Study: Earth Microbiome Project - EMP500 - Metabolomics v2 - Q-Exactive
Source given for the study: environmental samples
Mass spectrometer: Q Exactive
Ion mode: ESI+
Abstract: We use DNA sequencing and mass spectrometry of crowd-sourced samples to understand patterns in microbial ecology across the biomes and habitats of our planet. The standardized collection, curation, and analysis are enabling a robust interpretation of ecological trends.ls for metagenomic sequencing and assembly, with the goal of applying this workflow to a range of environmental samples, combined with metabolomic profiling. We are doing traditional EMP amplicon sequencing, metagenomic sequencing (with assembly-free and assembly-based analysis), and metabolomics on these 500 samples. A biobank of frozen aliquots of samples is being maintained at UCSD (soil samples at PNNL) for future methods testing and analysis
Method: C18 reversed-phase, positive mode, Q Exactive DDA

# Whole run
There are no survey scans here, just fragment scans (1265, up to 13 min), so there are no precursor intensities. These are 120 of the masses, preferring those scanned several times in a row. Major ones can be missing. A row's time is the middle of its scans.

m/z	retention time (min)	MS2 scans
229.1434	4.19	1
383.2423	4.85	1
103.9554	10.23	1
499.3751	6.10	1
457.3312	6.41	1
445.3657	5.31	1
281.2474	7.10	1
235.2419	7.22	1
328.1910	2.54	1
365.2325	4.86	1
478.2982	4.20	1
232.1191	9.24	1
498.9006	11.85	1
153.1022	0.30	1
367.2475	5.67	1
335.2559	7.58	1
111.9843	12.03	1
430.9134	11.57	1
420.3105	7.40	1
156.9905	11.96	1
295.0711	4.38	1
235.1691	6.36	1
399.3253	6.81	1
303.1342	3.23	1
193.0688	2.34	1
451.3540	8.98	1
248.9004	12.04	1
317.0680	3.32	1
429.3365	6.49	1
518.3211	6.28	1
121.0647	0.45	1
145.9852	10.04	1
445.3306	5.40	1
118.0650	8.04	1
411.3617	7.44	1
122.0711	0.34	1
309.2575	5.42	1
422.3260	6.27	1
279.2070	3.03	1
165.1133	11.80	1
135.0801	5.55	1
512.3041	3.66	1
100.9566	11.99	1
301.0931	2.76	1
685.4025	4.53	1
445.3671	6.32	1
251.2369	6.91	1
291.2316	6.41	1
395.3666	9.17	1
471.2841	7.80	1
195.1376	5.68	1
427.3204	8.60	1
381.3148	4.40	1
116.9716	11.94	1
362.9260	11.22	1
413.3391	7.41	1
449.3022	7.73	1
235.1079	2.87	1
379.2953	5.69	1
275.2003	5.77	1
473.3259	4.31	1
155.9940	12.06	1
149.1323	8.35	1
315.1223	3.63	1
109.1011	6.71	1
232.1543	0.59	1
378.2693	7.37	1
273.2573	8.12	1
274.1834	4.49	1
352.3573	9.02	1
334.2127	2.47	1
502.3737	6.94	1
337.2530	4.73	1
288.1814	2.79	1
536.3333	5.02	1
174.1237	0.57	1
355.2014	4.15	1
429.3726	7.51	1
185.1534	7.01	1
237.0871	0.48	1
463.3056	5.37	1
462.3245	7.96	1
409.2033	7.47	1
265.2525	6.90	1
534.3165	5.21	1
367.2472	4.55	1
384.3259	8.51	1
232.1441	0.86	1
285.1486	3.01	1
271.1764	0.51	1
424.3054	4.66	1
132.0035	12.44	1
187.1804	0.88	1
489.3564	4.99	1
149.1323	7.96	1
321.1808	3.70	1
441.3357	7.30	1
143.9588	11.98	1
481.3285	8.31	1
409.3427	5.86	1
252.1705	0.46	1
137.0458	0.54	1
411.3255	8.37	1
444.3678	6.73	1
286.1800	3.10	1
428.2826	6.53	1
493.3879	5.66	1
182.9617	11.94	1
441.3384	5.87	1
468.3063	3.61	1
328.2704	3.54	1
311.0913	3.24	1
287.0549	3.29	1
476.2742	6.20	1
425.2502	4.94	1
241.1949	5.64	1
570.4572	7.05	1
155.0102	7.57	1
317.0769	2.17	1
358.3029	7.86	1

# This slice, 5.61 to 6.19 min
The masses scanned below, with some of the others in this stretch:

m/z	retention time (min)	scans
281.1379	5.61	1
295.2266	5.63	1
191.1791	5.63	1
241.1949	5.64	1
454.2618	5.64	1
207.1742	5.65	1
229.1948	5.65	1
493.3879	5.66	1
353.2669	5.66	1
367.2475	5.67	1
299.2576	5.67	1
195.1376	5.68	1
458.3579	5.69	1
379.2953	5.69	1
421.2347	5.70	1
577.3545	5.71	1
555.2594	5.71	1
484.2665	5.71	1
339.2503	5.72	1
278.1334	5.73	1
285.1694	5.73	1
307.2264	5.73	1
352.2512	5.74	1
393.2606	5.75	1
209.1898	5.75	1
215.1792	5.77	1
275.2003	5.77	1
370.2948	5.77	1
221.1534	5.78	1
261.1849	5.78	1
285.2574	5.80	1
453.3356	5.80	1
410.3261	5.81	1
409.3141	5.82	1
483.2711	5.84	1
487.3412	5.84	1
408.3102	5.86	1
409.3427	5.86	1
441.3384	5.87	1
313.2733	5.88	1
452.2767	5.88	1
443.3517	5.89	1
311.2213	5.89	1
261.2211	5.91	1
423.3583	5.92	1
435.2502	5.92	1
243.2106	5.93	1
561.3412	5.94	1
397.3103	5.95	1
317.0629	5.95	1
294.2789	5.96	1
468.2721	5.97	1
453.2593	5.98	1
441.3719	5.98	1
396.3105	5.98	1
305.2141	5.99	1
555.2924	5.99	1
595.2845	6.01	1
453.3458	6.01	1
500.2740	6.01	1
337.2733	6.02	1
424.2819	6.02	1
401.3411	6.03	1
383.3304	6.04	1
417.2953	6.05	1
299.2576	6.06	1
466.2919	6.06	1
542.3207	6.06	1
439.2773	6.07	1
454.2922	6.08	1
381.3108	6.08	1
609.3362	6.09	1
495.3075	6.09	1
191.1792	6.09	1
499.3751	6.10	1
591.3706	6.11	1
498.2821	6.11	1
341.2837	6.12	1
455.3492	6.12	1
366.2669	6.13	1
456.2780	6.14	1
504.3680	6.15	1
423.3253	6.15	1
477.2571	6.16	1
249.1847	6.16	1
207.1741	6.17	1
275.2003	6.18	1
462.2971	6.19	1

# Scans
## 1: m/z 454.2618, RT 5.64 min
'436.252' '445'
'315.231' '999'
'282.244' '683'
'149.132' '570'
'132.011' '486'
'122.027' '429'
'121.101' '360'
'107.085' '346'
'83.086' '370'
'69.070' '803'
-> Composition C24H40NO5S+; not identified further. Estimated probability 0.98.
Fragment ions: m/z 69.070 C5H9+; m/z 83.086 C6H11+; m/z 107.085 C8H11+; m/z 122.027 C3H8NO2S+; m/z 132.011 C4H6NO2S+; m/z 149.132 C11H17+; m/z 282.244 C17H32NO2+; m/z 315.231 C21H31O2+; m/z 436.252 C24H38NO4S+

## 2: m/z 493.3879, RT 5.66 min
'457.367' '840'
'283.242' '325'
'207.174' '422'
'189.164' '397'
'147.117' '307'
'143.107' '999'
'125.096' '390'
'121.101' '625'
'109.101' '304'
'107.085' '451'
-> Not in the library, but it fragments like Panaxatriol (CC1(C)CCCC(C)(C2CCC3(C)C2C(O)CC2C4(C)CCC(O)C(C)(C)C4C(O)CC23C)O1) offset by +15.9949 = +O. Formula C30H52O5, [M+H]+. Suggests an extra oxygen (hydroxylated or oxidized form). The scaffold is a hypothesis.
Fragment ions: m/z 107.085 C8H11+; m/z 109.101 C8H13+; m/z 125.096 C8H13O+; m/z 143.107 C8H15O2+; m/z 147.117 C11H15+; m/z 189.164 C14H21+; m/z 207.174 C14H23O+; m/z 457.367 C30H49O3+

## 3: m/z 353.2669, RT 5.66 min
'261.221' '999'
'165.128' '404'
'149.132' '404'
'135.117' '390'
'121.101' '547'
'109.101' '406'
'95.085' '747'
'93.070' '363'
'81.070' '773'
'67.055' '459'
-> Tentatively the lipid MG 18:3 (C21H36O4, [M+H]+). Estimated probability 0.57.
Fragment ions: m/z 67.055 C5H7+; m/z 81.070 C6H9+; m/z 93.070 C7H9+; m/z 95.085 C7H11+; m/z 109.101 C8H13+; m/z 149.132 C11H17+; m/z 165.128 C11H17O+; m/z 261.221 C18H29O+

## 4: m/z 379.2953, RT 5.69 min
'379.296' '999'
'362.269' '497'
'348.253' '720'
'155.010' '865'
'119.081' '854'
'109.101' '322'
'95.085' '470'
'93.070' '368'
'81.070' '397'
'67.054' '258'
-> Likely formula C22H38N2O3 ([M+H]+, ion C22H39N2O3+). Estimated probability 0.92. Likely class: Carboxylic acids and derivatives.
Fragment ions: m/z 67.054 C5H7+; m/z 81.070 C6H9+; m/z 93.070 C7H9+; m/z 95.085 C7H11+; m/z 109.101 C8H13+; m/z 119.081 C4H11N2O2+; m/z 348.253 C21H34NO3+; m/z 362.269 C22H36NO3+; m/z 379.296 C22H39N2O3+ (precursor)

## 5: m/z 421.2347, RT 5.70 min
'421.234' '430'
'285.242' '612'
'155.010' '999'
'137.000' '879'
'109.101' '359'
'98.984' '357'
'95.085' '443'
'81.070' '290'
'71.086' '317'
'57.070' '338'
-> Ion formula probably C25H34NaO4+. Another ion of the same compound would help confirm this. Estimated probability 0.77.
Fragment ions: m/z 57.070 C4H9+; m/z 71.086 C5H11+; m/z 81.070 C6H9+; m/z 95.085 C7H11+; m/z 109.101 C8H13+; m/z 421.234 C25H34NaO4+ (precursor)

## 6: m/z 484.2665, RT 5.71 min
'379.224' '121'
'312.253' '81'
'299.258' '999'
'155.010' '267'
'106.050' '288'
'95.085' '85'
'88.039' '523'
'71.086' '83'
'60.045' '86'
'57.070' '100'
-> Tentatively the lipid LPS 15:0 (C21H42NO9P, [M+H]+). Estimated probability 0.60.
Fragment ions: m/z 57.070 C4H9+; m/z 60.045 C2H6NO+; m/z 71.086 C5H11+; m/z 88.039 C3H6NO2+; m/z 95.085 C7H11+; m/z 106.050 C3H8NO3+; m/z 155.010 C3H8O5P+; m/z 299.258 C18H35O3+; m/z 312.253 C18H34NO3+; m/z 379.224 C18H36O6P+

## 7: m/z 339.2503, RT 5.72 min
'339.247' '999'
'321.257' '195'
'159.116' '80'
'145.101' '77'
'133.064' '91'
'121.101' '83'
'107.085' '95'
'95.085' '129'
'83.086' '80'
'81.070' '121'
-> Fragments with one fitting formula: 107.085 C8H11+, 95.085 C7H11+, 83.086 C6H11+, 81.070 C6H9+. No formula scored well. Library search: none.

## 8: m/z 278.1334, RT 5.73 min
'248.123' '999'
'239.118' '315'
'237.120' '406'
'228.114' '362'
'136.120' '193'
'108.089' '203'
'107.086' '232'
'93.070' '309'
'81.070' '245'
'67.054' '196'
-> Neutral losses: CH2O to 248.123. Fragments with one fitting formula: 107.086 C8H11+, 93.070 C7H9+, 81.070 C6H9+, 67.054 C5H7+. No formula scored well. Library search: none.

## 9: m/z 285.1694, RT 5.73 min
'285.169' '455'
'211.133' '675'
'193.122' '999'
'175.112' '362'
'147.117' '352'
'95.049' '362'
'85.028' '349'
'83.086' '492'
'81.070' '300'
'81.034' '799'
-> Composition C15H25O5+; not identified further. Estimated probability 1.00. Likely class: Fatty Acyls.
Fragment ions: m/z 81.034 C5H5O+; m/z 81.070 C6H9+; m/z 83.086 C6H11+; m/z 85.028 C4H5O2+; m/z 95.049 C6H7O+; m/z 147.117 C11H15+; m/z 175.112 C12H15O+; m/z 193.122 C12H17O2+; m/z 211.133 C12H19O3+; m/z 285.169 C15H25O5+ (precursor)

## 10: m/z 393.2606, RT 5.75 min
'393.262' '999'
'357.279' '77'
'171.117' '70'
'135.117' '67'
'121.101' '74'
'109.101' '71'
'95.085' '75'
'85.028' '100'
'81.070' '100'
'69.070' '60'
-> Ion formula probably C21H38NaO5+. Another ion of the same compound would help confirm this. Estimated probability 0.51.
Fragment ions: m/z 69.070 C5H9+; m/z 81.070 C6H9+; m/z 85.028 C4H5O2+; m/z 95.085 C7H11+; m/z 109.101 C8H13+; m/z 171.117 C13H15+; m/z 393.262 C21H38NaO5+ (precursor)

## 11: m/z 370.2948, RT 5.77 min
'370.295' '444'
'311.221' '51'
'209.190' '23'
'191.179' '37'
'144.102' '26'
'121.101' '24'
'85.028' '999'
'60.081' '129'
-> Likely formula C21H40NO4 ([M]+, ion C21H40NO4+). Estimated probability 0.89. Likely class: Fatty Acyls.
Fragment ions: m/z 60.081 C3H10N+; m/z 85.028 C4H5O2+; m/z 311.221 C18H31O4+; m/z 370.295 C21H40NO4+ (precursor)

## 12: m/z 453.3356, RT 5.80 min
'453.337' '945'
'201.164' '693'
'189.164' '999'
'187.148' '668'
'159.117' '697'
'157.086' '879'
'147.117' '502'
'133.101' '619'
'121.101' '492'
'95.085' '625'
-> Composition C30H45O3+; not identified further. This scan alone may not settle the call. Estimated probability 0.95.
Fragment ions: m/z 95.085 C7H11+; m/z 133.101 C10H13+; m/z 147.117 C11H15+; m/z 157.086 C8H13O3+; m/z 159.117 C12H15+; m/z 187.148 C14H19+; m/z 189.164 C14H21+; m/z 201.164 C15H21+; m/z 453.337 C30H45O3+ (precursor)

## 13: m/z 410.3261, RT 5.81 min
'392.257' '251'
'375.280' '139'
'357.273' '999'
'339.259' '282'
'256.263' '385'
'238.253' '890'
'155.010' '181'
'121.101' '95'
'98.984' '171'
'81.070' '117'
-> Ion formula probably C24H44NO4+.

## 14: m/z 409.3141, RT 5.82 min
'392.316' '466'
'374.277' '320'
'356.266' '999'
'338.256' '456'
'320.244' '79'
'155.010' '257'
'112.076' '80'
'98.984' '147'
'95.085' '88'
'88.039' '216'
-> Composition C24H42NO4+; not identified further. What was isolated is the M+1 isotope of that ion.

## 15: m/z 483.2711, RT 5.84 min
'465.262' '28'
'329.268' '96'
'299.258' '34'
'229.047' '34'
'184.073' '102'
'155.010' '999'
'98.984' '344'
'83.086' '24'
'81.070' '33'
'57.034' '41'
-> Likely formula C22H43O9P ([M+H]+, ion C22H44O9P+). Estimated probability 0.87. Likely class: Glycerophospholipids. This scan alone may not settle the call.
Fragment ions: m/z 57.034 C3H5O+; m/z 98.984 H4O4P+; m/z 155.010 C3H8O5P+; m/z 329.268 C19H37O4+

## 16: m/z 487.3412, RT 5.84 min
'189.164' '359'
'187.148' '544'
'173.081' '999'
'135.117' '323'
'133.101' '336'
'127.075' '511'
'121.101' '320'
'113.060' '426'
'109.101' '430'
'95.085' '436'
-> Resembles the [M+H]+ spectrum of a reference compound (CC(=CCCC(C)C1CCC2(C)C3=CCC4C(C)(C)C(=O)CCC4(C)C3CCC12C)C(=O)O, m/z 455.3520); the precursor differs by +O2. Formula C30H46O5, [M+H]+. The formula is firmer than the structure.
Fragment ions: m/z 95.085 C7H11+; m/z 109.101 C8H13+; m/z 113.060 C6H9O2+; m/z 127.075 C7H11O2+; m/z 133.101 C10H13+; m/z 173.081 C8H13O4+; m/z 187.148 C14H19+; m/z 189.164 C14H21+

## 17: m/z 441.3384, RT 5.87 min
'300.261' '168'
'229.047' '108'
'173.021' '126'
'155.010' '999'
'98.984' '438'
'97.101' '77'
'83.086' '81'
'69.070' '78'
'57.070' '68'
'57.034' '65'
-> Fragments with one fitting formula: 97.101 C7H13+, 83.086 C6H11+, 69.070 C5H9+, 57.070 C4H9+, 57.034 C3H5O+. No formula scored well. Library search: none.

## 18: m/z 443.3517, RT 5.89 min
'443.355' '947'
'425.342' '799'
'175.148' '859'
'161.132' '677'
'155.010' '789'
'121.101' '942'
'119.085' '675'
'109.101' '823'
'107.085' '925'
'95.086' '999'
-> Neutral losses: H2O to 425.342. Fragments with one fitting formula: 161.132 C12H17+, 119.085 C9H11+, 109.101 C8H13+, 107.085 C8H11+, 95.086 C7H11+. No formula scored well. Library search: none.

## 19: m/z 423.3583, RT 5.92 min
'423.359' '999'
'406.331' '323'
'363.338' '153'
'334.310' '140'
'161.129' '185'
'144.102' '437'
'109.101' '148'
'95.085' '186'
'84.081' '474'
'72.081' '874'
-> Likely formula C25H46N2O3 ([M+H]+, ion C25H47N2O3+). Estimated probability 0.91.
Fragment ions: m/z 72.081 C4H10N+; m/z 84.081 C5H10N+; m/z 95.085 C7H11+; m/z 109.101 C8H13+; m/z 144.102 C7H14NO2+; m/z 161.129 C7H17N2O2+; m/z 334.310 C22H40NO+; m/z 406.331 C25H44NO3+; m/z 423.359 C25H47N2O3+ (precursor)

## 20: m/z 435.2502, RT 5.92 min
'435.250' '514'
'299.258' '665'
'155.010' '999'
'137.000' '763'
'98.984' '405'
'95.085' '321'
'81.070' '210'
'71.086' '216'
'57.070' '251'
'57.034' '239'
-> Tentatively the lipid LPG 15:0 (C21H43O9P, [M+H-2H2O]+). Estimated probability 0.63.
Fragment ions: m/z 57.034 C3H5O+; m/z 57.070 C4H9+; m/z 71.086 C5H11+; m/z 81.070 C6H9+; m/z 95.085 C7H11+; m/z 98.984 H4O4P+; m/z 137.000 C3H6O4P+; m/z 155.010 C3H8O5P+; m/z 299.258 C18H35O3+; m/z 435.250 C21H40O7P+ (precursor)

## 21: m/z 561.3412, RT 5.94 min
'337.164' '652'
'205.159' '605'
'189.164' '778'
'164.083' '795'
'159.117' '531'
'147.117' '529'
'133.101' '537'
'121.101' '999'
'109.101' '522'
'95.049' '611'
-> Composition C32H49O8+; not identified further. Estimated probability 1.00.
Structure candidates, most likely first: Cochlioquinol iii, CCC(C)C(O)C(C)C1=C(CC(C)=O)C(=O)C2=C(OC3(C)CCC4OC(C(C)(C)O)CCC4(C)C3C2O)C1(O)OC as [M+H-H2O]+ (0.08); CC(=O)OC1CC2C3(C)CCC(OC(=O)CC(=O)O)C(C)(C)C3CCC2(C)C2(C)CCC(C3(C)CCC(=O)O3)C12 as [M+H]+ (0.03); other (0.89)
Fragment ions: m/z 95.049 C6H7O+; m/z 109.101 C8H13+; m/z 133.101 C10H13+; m/z 147.117 C11H15+; m/z 159.117 C12H15+; m/z 164.083 C10H12O2+•; m/z 189.164 C14H21+; m/z 205.159 C14H21O+; m/z 337.164 C18H25O6+

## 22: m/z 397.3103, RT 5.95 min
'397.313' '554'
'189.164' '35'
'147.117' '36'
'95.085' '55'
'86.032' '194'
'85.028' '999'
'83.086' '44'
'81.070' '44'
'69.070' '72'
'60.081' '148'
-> Fragments with one fitting formula: 95.085 C7H11+, 85.028 C4H5O2+, 69.070 C5H9+, 60.081 C3H10N+. Commonly read as 85.028 (the acylcarnitine marker), though other structures fit. No formula scored well. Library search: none.

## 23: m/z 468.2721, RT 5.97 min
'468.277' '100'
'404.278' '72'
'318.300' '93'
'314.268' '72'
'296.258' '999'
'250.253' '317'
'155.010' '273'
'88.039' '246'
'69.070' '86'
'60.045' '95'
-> Tentatively the lipid LPS O-15:1 (C21H42NO8P, [M+H]+). Estimated probability 0.89.
Fragment ions: m/z 60.045 C2H6NO+; m/z 69.070 C5H9+; m/z 88.039 C3H6NO2+; m/z 155.010 C3H8O5P+; m/z 250.253 C17H32N+; m/z 296.258 C18H34NO2+; m/z 314.268 C18H36NO3+; m/z 318.300 C18H40NO3+; m/z 468.277 C21H43NO8P+ (precursor)

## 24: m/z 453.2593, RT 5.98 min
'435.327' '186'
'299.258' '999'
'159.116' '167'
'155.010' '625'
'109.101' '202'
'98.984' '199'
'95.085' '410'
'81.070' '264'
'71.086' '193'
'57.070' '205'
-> Comes out with scan 20, and together they fit one molecule, C21H43O9P, as [M+H-2H2O]+ there and [M+H-H2O]+ here. That would make the ion C21H42O8P+.
Fragment ions: m/z 57.070 C4H9+; m/z 71.086 C5H11+; m/z 81.070 C6H9+; m/z 95.085 C7H11+; m/z 98.984 H4O4P+; m/z 109.101 C8H13+; m/z 155.010 C3H8O5P+; m/z 159.116 C12H15+; m/z 299.258 C18H35O3+

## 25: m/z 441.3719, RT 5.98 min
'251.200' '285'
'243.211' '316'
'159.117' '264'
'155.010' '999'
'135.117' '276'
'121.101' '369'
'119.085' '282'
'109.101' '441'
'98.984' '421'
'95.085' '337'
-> Composition C30H49O2+; not identified further. Estimated probability 0.99.
Fragment ions: m/z 95.085 C7H11+; m/z 109.101 C8H13+; m/z 119.085 C9H11+; m/z 159.117 C12H15+; m/z 243.211 C18H27+; m/z 251.200 C16H27O2+

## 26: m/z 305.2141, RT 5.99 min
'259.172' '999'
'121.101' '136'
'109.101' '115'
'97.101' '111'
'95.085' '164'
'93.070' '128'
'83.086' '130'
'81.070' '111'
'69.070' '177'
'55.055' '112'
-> Likely formula C16H32O3S ([M+H]+, ion C16H33O3S+). Estimated probability 0.77.
Fragment ions: m/z 55.055 C4H7+; m/z 69.070 C5H9+; m/z 81.070 C6H9+; m/z 83.086 C6H11+; m/z 93.070 C7H9+; m/z 95.085 C7H11+; m/z 97.101 C7H13+; m/z 109.101 C8H13+; m/z 259.172 C14H27O2S+

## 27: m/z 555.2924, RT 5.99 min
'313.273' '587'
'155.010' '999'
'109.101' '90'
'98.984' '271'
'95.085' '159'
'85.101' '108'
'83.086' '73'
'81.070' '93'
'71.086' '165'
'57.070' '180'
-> Likely the lipid LPI 16:0 (C25H49O12P, [M+H-H2O]+). Estimated probability 0.83.
Fragment ions: m/z 57.070 C4H9+; m/z 71.086 C5H11+; m/z 81.070 C6H9+; m/z 83.086 C6H11+; m/z 85.101 C6H13+; m/z 95.085 C7H11+; m/z 98.984 H4O4P+; m/z 109.101 C8H13+; m/z 155.010 C3H8O5P+; m/z 313.273 C19H37O3+

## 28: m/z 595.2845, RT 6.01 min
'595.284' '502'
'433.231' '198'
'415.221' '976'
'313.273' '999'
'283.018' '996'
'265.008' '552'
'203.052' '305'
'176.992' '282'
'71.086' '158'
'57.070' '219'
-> Likely the lipid LPI 16:0 (C25H49O12P, [M+Na]+). Estimated probability 0.82.
Fragment ions: m/z 57.070 C4H9+; m/z 71.086 C5H11+; m/z 176.992 C3H7NaO5P+; m/z 203.052 C6H12NaO6+; m/z 265.008 C6H11NaO8P+; m/z 283.018 C6H13NaO9P+; m/z 313.273 C19H37O3+; m/z 415.221 C19H37NaO6P+; m/z 433.231 C19H39NaO7P+; m/z 595.284 C25H49NaO12P+ (precursor)

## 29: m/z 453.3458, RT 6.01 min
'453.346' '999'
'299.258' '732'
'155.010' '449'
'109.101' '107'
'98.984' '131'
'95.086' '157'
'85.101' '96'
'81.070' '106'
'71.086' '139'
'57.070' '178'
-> Fragments with one fitting formula: 109.101 C8H13+, 95.086 C7H11+, 85.101 C6H13+, 81.070 C6H9+, 71.086 C5H11+, 57.070 C4H9+. No formula scored well. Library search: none.

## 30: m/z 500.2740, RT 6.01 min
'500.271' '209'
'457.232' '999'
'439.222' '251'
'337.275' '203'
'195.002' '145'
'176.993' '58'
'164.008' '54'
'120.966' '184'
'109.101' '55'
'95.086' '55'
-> Tentatively the lipid LPE 18:2 (C23H44NO7P, [M+Na]+). Estimated probability 0.53.
Fragment ions: m/z 95.086 C7H11+; m/z 109.101 C8H13+; m/z 164.008 C2H8NNaO4P+; m/z 176.993 C3H7NaO5P+; m/z 195.002 C3H9NaO6P+; m/z 337.275 C21H37O3+; m/z 439.222 C21H37NaO6P+; m/z 457.232 C21H39NaO7P+; m/z 500.271 C23H44NNaO7P+ (precursor)

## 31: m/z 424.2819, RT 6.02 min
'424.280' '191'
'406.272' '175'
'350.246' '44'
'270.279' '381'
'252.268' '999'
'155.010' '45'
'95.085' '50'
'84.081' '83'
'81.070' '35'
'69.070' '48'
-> Likely the lipid LPE O-15:1 (C20H42NO6P, [M+H]+). Estimated probability 0.71.
Fragment ions: m/z 69.070 C5H9+; m/z 84.081 C5H10N+; m/z 95.085 C7H11+; m/z 155.010 C3H8O5P+; m/z 252.268 C17H34N+; m/z 270.279 C17H36NO+; m/z 406.272 C20H41NO5P+; m/z 424.280 C20H43NO6P+ (precursor)

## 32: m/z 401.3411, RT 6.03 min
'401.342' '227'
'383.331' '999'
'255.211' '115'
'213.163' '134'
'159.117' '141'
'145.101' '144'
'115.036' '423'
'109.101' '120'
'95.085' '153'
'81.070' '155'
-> Tentatively 5beta-cholestane-3alpha,7alpha,12alpha,26-tetrol, CC(CO)CCCC(C)C1CCC2C3C(O)CC4CC(O)CCC4(C)C3CC(O)C12C or a related isomer (C27H48O4, [M+H-2H2O]+). Estimated probability 0.58. Likely class: Steroids and steroid derivatives.
Structure candidates for C27H48O4 [M+H-2H2O]+, most likely first: 5beta-cholestane-3alpha,7alpha,12alpha,26-tetrol, CC(CO)CCCC(C)C1CCC2C3C(O)CC4CC(O)CCC4(C)C3CC(O)C12C (0.46); other (0.54)
Fragment ions: m/z 81.070 C6H9+; m/z 95.085 C7H11+; m/z 109.101 C8H13+; m/z 145.101 C11H13+; m/z 159.117 C12H15+; m/z 213.163 C16H21+; m/z 255.211 C19H27+; m/z 383.331 C27H43O+; m/z 401.342 C27H45O2+ (precursor)

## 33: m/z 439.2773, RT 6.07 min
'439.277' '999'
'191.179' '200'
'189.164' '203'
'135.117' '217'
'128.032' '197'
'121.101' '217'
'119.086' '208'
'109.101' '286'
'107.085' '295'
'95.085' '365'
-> Ion formula probably C21H40N2NaO6+. Estimated probability 0.66.
Fragment ions: m/z 95.085 C7H11+; m/z 107.085 C8H11+; m/z 109.101 C8H13+; m/z 119.086 C9H11+; m/z 128.032 C3H7NNaO3+; m/z 189.164 C14H21+; m/z 191.179 C14H23+; m/z 439.277 C21H40N2NaO6+ (precursor)

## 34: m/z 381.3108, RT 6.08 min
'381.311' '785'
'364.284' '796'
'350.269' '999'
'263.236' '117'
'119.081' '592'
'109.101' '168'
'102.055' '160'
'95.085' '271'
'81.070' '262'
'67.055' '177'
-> Likely formula C22H40N2O3 ([M+H]+, ion C22H41N2O3+). Estimated probability 0.88.
Fragment ions: m/z 67.055 C5H7+; m/z 81.070 C6H9+; m/z 95.085 C7H11+; m/z 102.055 C4H8NO2+; m/z 109.101 C8H13+; m/z 119.081 C4H11N2O2+; m/z 263.236 C18H31O+; m/z 350.269 C21H36NO3+; m/z 364.284 C22H38NO3+; m/z 381.311 C22H41N2O3+ (precursor)

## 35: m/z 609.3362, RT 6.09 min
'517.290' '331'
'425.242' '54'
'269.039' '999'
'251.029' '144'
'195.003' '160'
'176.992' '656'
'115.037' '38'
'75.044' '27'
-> Ion formula probably C27H55NaO11P+. Estimated probability 0.57.
Structure candidates for C27H55O11P [M+Na]+, most likely first: CCCCCCCCCCCCCCCCCC(=O)OCC(O)COP(=O)(OCC(O)CO)OCC(O)CO (in silico) (0.15); other (0.85)
Fragment ions: m/z 176.992 C3H7NaO5P+; m/z 195.003 C3H9NaO6P+; m/z 251.029 C6H13NaO7P+; m/z 269.039 C6H15NaO8P+

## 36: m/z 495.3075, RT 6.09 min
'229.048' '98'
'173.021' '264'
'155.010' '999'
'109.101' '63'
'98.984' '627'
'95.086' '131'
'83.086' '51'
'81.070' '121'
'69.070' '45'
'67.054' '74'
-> Likely formula C24H47O8P ([M+H]+, ion C24H48O8P+). Estimated probability 0.99. Likely class: Glycerophospholipids.
Fragment ions: m/z 67.054 C5H7+; m/z 69.070 C5H9+; m/z 81.070 C6H9+; m/z 83.086 C6H11+; m/z 95.086 C7H11+; m/z 98.984 H4O4P+; m/z 109.101 C8H13+; m/z 155.010 C3H8O5P+; m/z 173.021 C3H10O6P+; m/z 229.048 C6H14O7P+

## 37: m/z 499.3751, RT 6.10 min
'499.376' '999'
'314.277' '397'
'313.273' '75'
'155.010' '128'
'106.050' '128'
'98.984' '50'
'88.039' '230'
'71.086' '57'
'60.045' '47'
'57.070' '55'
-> Fragments with one fitting formula: 106.050 C3H8NO3+, 88.039 C3H6NO2+, 71.086 C5H11+, 60.045 C2H6NO+, 57.070 C4H9+. No formula scored well. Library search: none.

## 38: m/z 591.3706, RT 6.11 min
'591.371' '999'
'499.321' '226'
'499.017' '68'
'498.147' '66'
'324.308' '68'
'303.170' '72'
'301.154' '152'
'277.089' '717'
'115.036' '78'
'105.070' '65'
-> Fragments with one fitting formula: 105.070 C8H9+. No formula scored well. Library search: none.

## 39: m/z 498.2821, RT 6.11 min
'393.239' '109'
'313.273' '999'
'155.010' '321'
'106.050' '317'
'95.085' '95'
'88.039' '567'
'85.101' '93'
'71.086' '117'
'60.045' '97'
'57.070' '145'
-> Tentatively the lipid LPS 16:0 (C22H44NO9P, [M+H]+). Estimated probability 0.61.
Fragment ions: m/z 57.070 C4H9+; m/z 60.045 C2H6NO+; m/z 71.086 C5H11+; m/z 85.101 C6H13+; m/z 88.039 C3H6NO2+; m/z 95.085 C7H11+; m/z 106.050 C3H8NO3+; m/z 155.010 C3H8O5P+; m/z 313.273 C19H37O3+; m/z 393.239 C19H38O6P+

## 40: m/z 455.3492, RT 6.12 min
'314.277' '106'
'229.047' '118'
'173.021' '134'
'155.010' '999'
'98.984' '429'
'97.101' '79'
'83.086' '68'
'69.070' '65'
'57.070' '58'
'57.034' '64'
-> Fragments with one fitting formula: 97.101 C7H13+, 83.086 C6H11+, 69.070 C5H9+, 57.070 C4H9+, 57.034 C3H5O+. Formula candidates: C28H48NaO3+, score 0.09. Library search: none.

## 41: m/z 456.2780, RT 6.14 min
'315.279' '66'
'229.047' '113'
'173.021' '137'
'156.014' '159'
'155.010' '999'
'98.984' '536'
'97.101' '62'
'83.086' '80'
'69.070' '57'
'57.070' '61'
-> Fragments with one fitting formula: 97.101 C7H13+, 83.086 C6H11+, 69.070 C5H9+, 57.070 C4H9+. No formula scored well. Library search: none.

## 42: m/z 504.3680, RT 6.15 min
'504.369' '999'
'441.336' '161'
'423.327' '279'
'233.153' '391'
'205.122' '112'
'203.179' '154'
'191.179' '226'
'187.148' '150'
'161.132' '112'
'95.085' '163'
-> Composition C30H50NO5+; not identified further. Estimated probability 0.99. Likely class: Prenol lipids.
Fragment ions: m/z 95.085 C7H11+; m/z 161.132 C12H17+; m/z 187.148 C14H19+; m/z 191.179 C14H23+; m/z 203.179 C15H23+; m/z 205.122 C13H17O2+; m/z 233.153 C15H21O2+; m/z 423.327 C29H43O2+; m/z 441.336 C29H45O3+; m/z 504.369 C30H50NO5+ (precursor)

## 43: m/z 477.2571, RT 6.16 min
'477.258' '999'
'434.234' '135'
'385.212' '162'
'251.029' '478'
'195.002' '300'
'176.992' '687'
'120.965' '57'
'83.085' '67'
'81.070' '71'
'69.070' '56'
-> Tentatively the lipid LPG O-15:1 (C21H43O8P, [M+Na]+). Estimated probability 0.57.
Fragment ions: m/z 69.070 C5H9+; m/z 81.070 C6H9+; m/z 83.085 C6H11+; m/z 176.992 C3H7NaO5P+; m/z 195.002 C3H9NaO6P+; m/z 251.029 C6H13NaO7P+; m/z 385.212 C18H35NaO5P+; m/z 477.258 C21H43NaO8P+ (precursor)

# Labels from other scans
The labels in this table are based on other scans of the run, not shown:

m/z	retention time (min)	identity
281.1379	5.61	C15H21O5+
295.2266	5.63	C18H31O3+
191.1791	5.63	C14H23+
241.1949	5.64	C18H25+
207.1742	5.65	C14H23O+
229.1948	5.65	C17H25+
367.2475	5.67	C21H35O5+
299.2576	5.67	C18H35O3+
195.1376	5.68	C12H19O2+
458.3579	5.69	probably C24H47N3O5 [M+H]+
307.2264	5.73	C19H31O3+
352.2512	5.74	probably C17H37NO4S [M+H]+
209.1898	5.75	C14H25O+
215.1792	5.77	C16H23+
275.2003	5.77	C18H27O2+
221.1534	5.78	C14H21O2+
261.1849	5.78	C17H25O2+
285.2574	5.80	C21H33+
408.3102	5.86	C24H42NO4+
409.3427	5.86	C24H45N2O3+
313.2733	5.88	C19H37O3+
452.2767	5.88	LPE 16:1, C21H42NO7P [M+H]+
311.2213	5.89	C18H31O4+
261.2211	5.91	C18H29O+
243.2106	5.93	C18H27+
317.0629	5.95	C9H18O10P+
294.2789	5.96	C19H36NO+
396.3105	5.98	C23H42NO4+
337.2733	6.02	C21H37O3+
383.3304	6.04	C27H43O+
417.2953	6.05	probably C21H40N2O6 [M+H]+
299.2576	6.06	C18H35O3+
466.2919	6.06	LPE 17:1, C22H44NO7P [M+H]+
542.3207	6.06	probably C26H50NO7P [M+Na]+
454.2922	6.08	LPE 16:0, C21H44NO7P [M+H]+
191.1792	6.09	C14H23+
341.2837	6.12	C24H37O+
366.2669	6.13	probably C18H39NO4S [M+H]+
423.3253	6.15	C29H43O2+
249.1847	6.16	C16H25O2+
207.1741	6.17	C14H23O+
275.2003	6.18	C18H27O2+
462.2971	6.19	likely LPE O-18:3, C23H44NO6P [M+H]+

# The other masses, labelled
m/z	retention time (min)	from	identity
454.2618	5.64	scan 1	C24H40NO5S+
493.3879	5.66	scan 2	probably C30H52O5 [M+H]+
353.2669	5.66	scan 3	tentatively MG 18:3, C21H36O4 [M+H]+
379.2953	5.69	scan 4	probably C22H38N2O3 [M+H]+
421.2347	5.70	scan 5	tentatively C25H34NaO4+
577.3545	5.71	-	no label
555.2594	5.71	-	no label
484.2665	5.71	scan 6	tentatively LPS 15:0, C21H42NO9P [M+H]+
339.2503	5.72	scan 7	no label
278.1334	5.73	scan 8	no label
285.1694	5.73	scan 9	C15H25O5+
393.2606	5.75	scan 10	tentatively C21H38NaO5+
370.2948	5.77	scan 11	probably C21H40NO4 [M]+
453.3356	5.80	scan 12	probably C30H45O3+
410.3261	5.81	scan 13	tentatively C24H44NO4+
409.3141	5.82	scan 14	perhaps an isotope peak of C24H42NO4+
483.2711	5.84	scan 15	probably C22H43O9P [M+H]+
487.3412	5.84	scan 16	probably C30H46O5 [M+H]+
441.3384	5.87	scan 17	no label
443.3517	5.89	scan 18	no label
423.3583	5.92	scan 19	probably C25H46N2O3 [M+H]+
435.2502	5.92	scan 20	tentatively LPG 15:0, C21H43O9P [M+H-2H2O]+
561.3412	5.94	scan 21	C32H49O8+
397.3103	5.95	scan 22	no label
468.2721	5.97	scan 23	tentatively LPS O-15:1, C21H42NO8P [M+H]+
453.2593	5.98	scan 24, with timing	probably [M+H-H2O]+ of the molecule that gives 435.2502 (tentatively LPG 15:0)
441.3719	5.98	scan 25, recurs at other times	C30H49O2+ (perhaps background, or a peak's tail)
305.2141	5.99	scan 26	probably C16H32O3S [M+H]+
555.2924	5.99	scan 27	likely LPI 16:0, C25H49O12P [M+H-H2O]+
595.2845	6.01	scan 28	likely LPI 16:0, C25H49O12P [M+Na]+
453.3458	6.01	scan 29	no label
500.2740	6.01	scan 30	tentatively LPE 18:2, C23H44NO7P [M+Na]+
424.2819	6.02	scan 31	likely LPE O-15:1, C20H42NO6P [M+H]+
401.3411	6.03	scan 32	tentatively 5beta-cholestane-3alpha,7alpha,12alpha,26-tetrol or an isomer, C27H48O4 [M+H-2H2O]+
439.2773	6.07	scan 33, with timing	probably [M+Na]+ of the molecule that gives 417.2953 (C21H40N2O6)
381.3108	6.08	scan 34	probably C22H40N2O3 [M+H]+
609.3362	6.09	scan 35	tentatively C27H55NaO11P+
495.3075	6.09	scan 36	probably C24H47O8P [M+H]+
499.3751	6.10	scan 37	no label
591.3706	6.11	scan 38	no label
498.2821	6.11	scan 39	tentatively LPS 16:0, C22H44NO9P [M+H]+
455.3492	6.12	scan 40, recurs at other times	no label (perhaps background, or a peak's tail)
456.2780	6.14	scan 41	no label
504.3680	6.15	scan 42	C30H50NO5+
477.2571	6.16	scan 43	tentatively LPG O-15:1, C21H43O8P [M+Na]+

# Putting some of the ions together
- At 5.92 min, 2 masses probably come from one molecule, tentatively LPG 15:0 (C21H43O9P): 435.2502 [M+H-2H2O]+ and 453.2593 [M+H-H2O]+.
- At 6.05 min, 2 masses probably come from one molecule, C21H40N2O6: 417.2953 [M+H]+ and 439.2773 [M+Na]+.